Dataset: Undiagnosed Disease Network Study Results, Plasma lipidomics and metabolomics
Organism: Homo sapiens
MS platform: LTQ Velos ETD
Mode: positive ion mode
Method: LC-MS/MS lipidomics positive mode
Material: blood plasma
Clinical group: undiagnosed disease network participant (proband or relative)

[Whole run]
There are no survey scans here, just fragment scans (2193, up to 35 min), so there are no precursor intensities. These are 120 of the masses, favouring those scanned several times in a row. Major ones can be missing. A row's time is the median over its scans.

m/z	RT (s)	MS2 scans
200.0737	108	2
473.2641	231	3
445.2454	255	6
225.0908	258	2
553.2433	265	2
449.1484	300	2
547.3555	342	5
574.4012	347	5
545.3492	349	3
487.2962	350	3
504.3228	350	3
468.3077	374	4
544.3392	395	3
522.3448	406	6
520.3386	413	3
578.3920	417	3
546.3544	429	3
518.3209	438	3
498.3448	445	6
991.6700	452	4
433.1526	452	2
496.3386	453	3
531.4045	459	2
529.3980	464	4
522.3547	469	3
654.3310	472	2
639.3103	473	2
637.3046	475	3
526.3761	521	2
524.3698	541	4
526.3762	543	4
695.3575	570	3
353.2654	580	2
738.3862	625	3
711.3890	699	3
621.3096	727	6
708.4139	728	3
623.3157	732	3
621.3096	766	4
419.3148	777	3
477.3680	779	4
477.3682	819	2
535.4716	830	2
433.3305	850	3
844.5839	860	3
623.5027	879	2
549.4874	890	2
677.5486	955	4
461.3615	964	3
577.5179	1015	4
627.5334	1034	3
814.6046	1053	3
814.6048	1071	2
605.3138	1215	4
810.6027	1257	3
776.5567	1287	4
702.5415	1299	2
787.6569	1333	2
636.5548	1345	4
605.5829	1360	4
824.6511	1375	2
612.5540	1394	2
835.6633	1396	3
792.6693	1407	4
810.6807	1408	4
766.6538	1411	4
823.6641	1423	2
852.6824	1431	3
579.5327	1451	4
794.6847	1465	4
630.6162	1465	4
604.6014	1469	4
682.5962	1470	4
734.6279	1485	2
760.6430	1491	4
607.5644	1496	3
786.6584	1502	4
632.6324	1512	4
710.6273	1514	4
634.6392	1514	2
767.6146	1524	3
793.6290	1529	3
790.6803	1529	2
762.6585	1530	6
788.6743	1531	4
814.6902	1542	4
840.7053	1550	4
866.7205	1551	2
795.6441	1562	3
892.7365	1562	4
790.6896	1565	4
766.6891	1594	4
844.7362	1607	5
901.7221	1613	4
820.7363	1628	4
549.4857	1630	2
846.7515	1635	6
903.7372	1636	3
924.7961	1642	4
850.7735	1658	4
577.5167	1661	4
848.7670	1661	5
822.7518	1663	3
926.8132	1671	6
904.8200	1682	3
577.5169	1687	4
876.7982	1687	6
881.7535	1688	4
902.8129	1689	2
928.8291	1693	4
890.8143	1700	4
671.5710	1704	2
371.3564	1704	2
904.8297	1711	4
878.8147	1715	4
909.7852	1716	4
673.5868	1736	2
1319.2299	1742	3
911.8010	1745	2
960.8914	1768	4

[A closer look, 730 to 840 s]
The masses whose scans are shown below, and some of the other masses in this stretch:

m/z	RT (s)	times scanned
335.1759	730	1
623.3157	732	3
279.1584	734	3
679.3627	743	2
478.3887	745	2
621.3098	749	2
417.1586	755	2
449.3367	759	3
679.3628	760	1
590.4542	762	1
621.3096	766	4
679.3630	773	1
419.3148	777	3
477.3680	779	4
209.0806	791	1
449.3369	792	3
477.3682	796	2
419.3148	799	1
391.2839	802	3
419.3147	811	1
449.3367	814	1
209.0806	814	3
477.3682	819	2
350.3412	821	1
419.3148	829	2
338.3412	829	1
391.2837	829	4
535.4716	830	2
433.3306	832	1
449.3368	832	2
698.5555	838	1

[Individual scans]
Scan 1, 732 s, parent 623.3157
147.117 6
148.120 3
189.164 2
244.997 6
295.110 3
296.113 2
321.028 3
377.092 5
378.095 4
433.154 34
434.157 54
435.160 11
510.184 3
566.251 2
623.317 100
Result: Tentative composition C33H51O7P2+. What was isolated is the M+2 isotope of that ion.

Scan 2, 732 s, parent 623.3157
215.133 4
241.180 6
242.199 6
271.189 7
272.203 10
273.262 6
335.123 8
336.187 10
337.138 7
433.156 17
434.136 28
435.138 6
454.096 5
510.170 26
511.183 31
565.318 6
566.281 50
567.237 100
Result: Tentative composition C33H51O7P2+. What was isolated is the M+2 isotope of that ion.

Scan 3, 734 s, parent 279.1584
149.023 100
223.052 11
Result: Likely formula C16H22O4 ([M+H]+, ion C16H23O4+). Confidence 0.95. Class: Benzene and substituted derivatives.
Chance of each structure for C16H22O4 [M+H]+: 0.29 Diisobutyl phthalate, CC(C)COC(=O)c1ccccc1C(=O)OCC(C)C; 0.08 Dibutyl phthalate, CCCCOC(=O)c1ccccc1C(=O)OCCCC; 0.06 Octyl hydrogen phthalate, CCCCCCCCOC(=O)c1ccccc1C(=O)O; 0.57 something else
Fragment ions: 149.023: C8H5O3+

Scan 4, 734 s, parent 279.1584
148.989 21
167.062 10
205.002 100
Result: Ion formula C16H23O4+; adduct and structure open. A better scan would help confirm this. Much of the strong signal is not assigned to this ion.

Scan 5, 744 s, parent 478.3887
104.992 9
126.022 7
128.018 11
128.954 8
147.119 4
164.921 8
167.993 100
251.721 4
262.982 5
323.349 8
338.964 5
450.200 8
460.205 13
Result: Tentative composition C29H52NO4+. A better scan would help confirm this. Much of the strong signal is not assigned to this ion.

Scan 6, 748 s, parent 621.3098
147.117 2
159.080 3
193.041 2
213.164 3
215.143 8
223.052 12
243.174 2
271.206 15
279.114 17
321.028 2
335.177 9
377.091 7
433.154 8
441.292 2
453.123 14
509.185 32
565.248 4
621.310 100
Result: Likely formula C33H50O7P2 ([M+H]+, ion C33H51O7P2+). Confidence 0.96. Class: Benzene and substituted derivatives.
Fragment ions: 621.310: precursor; 565.248: C29H43O7P2+ loss of C4H8; 509.185: C25H35O7P2+; 453.123: C21H27O7P2+; 433.154: C19H31O7P2+; 377.091: C15H23O7P2+; 335.177: C19H28O3P+; 321.028: C11H15O7P2+; 279.114: C15H20O3P+; 271.206: C19H27O+; 243.174: C17H23O+; 223.052: C11H12O3P+; 215.143: C15H19O+; 213.164: C16H21+; 159.080: C11H11O+; 147.117: C11H15+

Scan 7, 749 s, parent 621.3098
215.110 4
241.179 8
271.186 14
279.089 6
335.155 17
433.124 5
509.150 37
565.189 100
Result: Ion formula C33H51O7P2+; adduct and structure open. A better scan would help confirm this. Much of the strong signal is not assigned to this ion.

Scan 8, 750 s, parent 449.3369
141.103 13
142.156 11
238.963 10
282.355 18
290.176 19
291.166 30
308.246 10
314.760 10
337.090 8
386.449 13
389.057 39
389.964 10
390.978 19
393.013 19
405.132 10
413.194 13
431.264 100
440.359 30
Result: Tentative composition C26H45N2O4+. A better scan would help confirm this. Much of the strong signal is not assigned to this ion.

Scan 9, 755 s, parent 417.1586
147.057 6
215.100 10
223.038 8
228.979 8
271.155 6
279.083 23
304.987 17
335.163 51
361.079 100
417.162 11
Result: Tentative composition C19H31O6P2+. A better scan would help confirm this. Much of the strong signal is not assigned to this ion.

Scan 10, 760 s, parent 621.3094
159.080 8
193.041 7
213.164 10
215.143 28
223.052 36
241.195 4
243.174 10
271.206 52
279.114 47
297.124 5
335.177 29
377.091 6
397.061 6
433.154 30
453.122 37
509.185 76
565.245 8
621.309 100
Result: Likely formula C33H50O7P2 ([M+H]+, ion C33H51O7P2+). Confidence 0.96. Class: Benzene and substituted derivatives.
Fragment ions: 621.309: precursor; 565.245: C29H43O7P2+ loss of C4H8; 509.185: C25H35O7P2+; 453.122: C21H27O7P2+; 433.154: C19H31O7P2+; 397.061: C17H19O7P2+; 377.091: C15H23O7P2+; 335.177: C19H28O3P+; 297.124: C15H22O4P+; 279.114: C15H20O3P+; 271.206: C19H27O+; 243.174: C17H23O+; 241.195: C18H25+; 223.052: C11H12O3P+; 215.143: C15H19O+; 213.164: C16H21+; 159.080: C11H11O+

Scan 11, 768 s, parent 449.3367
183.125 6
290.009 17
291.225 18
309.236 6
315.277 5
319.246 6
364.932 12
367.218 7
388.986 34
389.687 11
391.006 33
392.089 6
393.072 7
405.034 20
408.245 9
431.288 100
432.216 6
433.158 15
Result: Tentative composition C26H45N2O4+. A better scan would help confirm this. Much of the strong signal is not assigned to this ion.

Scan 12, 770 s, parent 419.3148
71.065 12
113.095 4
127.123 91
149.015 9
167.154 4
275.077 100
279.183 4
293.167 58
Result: Ion formula C26H43O4+; adduct and structure open. A better scan would help confirm this. Much of the strong signal is not assigned to this ion.

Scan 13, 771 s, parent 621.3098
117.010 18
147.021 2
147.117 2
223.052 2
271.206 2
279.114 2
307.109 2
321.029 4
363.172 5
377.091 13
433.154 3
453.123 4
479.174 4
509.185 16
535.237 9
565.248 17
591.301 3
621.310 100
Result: Likely formula C33H50O7P2 ([M+H]+, ion C33H51O7P2+). A better scan would help confirm this. Confidence 0.84.
Chance of each structure for C33H50O7P2 [M+H]+: 0.29 CC(C)(C)c1ccc(OP2OCC3(CO2)COP(=O)(Oc2ccc(C(C)(C)C)cc2C(C)(C)C)OC3)c(C(C)(C)C)c1; 0.03 CC(C)(C)c1ccc(OP2(=O)OCC3(CO2)COP(=O)(c2ccc(C(C)(C)C)cc2C(C)(C)C)OC3)c(C(C)(C)C)c1 (in silico); 0.68 something else
Fragment ions: 621.310: precursor; 591.301: C32H49O6P2+ loss of CH2O; 565.248: C29H43O7P2+ loss of C4H8; 535.237: C28H41O6P2+ loss of C5H10O; 509.185: C25H35O7P2+; 479.174: C24H33O6P2+; 453.123: C21H27O7P2+; 433.154: C19H31O7P2+; 377.091: C15H23O7P2+; 363.172: C20H28O4P+; 321.029: C11H15O7P2+; 307.109: C16H20O4P+; 279.114: C15H20O3P+; 271.206: C19H27O+; 223.052: C11H12O3P+; 147.117: C11H15+; 147.021: C5H8O3P+

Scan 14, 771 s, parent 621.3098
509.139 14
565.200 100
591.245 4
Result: Ion formula C33H51O7P2+; adduct and structure open. A better scan would help confirm this. Much of the strong signal is not assigned to this ion.

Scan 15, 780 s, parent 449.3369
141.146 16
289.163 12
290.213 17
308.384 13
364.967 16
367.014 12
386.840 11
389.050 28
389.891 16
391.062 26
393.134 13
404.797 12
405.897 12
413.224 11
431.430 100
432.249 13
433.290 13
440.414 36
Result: Tentative composition C26H45N2O4+. A better scan would help confirm this. Much of the strong signal is not assigned to this ion.

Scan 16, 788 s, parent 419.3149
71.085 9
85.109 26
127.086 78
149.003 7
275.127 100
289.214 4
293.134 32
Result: Ion formula C26H43O4+; adduct and structure open. A better scan would help confirm this. Much of the strong signal is not assigned to this ion.

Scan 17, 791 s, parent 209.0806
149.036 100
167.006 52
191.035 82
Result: Tentative composition C11H13O4+. A better scan would help confirm this. Much of the strong signal is not assigned to this ion.

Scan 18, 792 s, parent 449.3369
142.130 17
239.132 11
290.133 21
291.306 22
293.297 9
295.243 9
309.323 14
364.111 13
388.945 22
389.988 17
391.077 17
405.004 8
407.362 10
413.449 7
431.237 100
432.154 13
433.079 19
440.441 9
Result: Tentative composition C26H45N2O4+. A better scan would help confirm this. Much of the strong signal is not assigned to this ion.

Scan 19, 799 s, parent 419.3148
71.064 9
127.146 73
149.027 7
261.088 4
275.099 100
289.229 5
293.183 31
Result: Ion formula C26H43O4+; adduct and structure open. A better scan would help confirm this. Much of the strong signal is not assigned to this ion.

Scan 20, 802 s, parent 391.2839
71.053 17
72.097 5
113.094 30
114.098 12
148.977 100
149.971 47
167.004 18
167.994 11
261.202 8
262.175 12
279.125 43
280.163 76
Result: Ion formula C24H39O4+; adduct and structure open. A better scan would help confirm this. Much of the strong signal is not assigned to this ion.

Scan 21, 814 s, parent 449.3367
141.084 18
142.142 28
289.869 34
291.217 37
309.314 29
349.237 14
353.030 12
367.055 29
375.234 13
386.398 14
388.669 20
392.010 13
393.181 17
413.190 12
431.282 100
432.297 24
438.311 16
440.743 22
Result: Tentative composition C26H45N2O4+. A better scan would help confirm this. Much of the strong signal is not assigned to this ion.

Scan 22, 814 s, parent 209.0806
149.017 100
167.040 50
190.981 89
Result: Tentative composition C11H13O4+. A better scan would help confirm this. Much of the strong signal is not assigned to this ion.

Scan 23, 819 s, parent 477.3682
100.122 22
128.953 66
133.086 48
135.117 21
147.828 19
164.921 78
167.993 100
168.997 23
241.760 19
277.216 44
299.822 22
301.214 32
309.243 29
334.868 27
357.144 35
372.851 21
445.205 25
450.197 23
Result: By mass alone: 135.117 C10H15+, 133.086 C6H13O3+. Commonly read as 133.086 (polyethylene glycol unit), though other structures fit. Formula: undetermined. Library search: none.

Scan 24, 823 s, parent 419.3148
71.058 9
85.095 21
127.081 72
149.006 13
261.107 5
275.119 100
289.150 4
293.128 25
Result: Tentative composition C26H43O4+. A better scan would help confirm this. Much of the strong signal is not assigned to this ion.

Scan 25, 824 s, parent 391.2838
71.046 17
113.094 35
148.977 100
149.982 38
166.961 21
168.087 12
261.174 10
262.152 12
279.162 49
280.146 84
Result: Tentative composition C24H39O4+. A better scan would help confirm this. Much of the strong signal is not assigned to this ion.

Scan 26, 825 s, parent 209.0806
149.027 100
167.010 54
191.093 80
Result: Ion formula C11H13O4+; adduct and structure open. A better scan would help confirm this. Much of the strong signal is not assigned to this ion.

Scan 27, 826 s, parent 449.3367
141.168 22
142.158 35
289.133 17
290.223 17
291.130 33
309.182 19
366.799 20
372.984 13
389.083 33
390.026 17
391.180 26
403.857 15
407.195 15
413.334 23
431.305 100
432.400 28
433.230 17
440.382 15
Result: Tentative composition C26H45N2O4+.

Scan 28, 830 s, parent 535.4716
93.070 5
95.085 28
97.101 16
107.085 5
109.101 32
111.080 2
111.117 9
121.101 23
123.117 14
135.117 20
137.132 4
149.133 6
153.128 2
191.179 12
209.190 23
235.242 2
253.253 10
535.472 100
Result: Tentative composition C34H63O4+.
Fragment ions: 535.472: precursor; 253.253: C17H33O+; 235.242: C17H31+; 209.190: C14H25O+; 191.179: C14H23+; 153.128: C10H17O+; 149.133: C11H17+; 137.132: C10H17+; 135.117: C10H15+; 123.117: C9H15+; 121.101: C9H13+; 111.117: C8H15+; 111.080: C7H11O+; 109.101: C8H13+; 107.085: C8H11+; 97.101: C7H13+; 95.085: C7H11+; 93.070: C7H9+

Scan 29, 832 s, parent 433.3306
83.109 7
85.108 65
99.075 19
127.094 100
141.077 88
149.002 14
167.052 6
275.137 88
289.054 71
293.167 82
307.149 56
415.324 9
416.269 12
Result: Tentative composition C27H45O4+. A better scan would help confirm this. Much of the strong signal is not assigned to this ion.

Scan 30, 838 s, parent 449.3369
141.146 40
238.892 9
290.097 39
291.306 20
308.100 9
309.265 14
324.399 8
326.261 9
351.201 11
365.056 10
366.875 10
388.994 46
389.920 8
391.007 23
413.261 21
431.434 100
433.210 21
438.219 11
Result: Tentative composition C26H45N2O4+. A better scan would help confirm this. Much of the strong signal is not assigned to this ion.

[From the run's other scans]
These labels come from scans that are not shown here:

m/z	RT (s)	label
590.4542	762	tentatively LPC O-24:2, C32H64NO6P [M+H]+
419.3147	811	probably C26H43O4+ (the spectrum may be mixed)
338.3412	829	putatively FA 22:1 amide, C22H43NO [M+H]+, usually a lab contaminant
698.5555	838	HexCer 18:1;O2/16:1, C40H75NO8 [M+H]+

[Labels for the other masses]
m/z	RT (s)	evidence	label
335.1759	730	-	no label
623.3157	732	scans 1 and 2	perhaps an isotope peak of C33H51O7P2+
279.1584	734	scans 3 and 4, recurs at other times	probably C16H22O4 [M+H]+ (perhaps background, or a peak's tail)
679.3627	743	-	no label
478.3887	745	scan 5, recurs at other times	tentatively C29H52NO4+ (the spectrum may be mixed) (perhaps background, or a peak's tail)
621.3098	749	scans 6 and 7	probably C33H50O7P2 [M+H]+
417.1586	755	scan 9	tentatively C19H31O6P2+ (the spectrum may be mixed)
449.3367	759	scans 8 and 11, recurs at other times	tentatively C26H45N2O4+ (the spectrum may be mixed) (perhaps background, or a peak's tail)
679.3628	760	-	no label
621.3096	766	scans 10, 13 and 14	probably C33H50O7P2 [M+H]+
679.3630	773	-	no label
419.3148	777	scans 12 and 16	probably C26H43O4+ (the spectrum may be mixed)
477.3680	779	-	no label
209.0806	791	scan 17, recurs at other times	tentatively C11H13O4+ (the spectrum may be mixed) (perhaps background, or a peak's tail)
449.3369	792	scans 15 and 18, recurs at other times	tentatively C26H45N2O4+ (the spectrum may be mixed) (perhaps background, or a peak's tail)
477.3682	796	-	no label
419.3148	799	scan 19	probably C26H43O4+ (the spectrum may be mixed)
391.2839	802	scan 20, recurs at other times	probably C24H39O4+ (the spectrum may be mixed) (perhaps background, or a peak's tail)
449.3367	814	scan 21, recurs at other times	tentatively C26H45N2O4+ (the spectrum may be mixed) (perhaps background, or a peak's tail)
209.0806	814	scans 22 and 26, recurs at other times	tentatively C11H13O4+ (the spectrum may be mixed) (perhaps background, or a peak's tail)
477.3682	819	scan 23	no label
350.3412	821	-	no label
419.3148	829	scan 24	tentatively C26H43O4+ (the spectrum may be mixed)
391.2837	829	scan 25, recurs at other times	tentatively C24H39O4+ (the spectrum may be mixed) (perhaps background, or a peak's tail)
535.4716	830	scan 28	tentatively C34H63O4+
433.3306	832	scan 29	tentatively C27H45O4+ (the spectrum may be mixed)
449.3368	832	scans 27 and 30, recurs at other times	tentatively C26H45N2O4+ (perhaps background, or a peak's tail)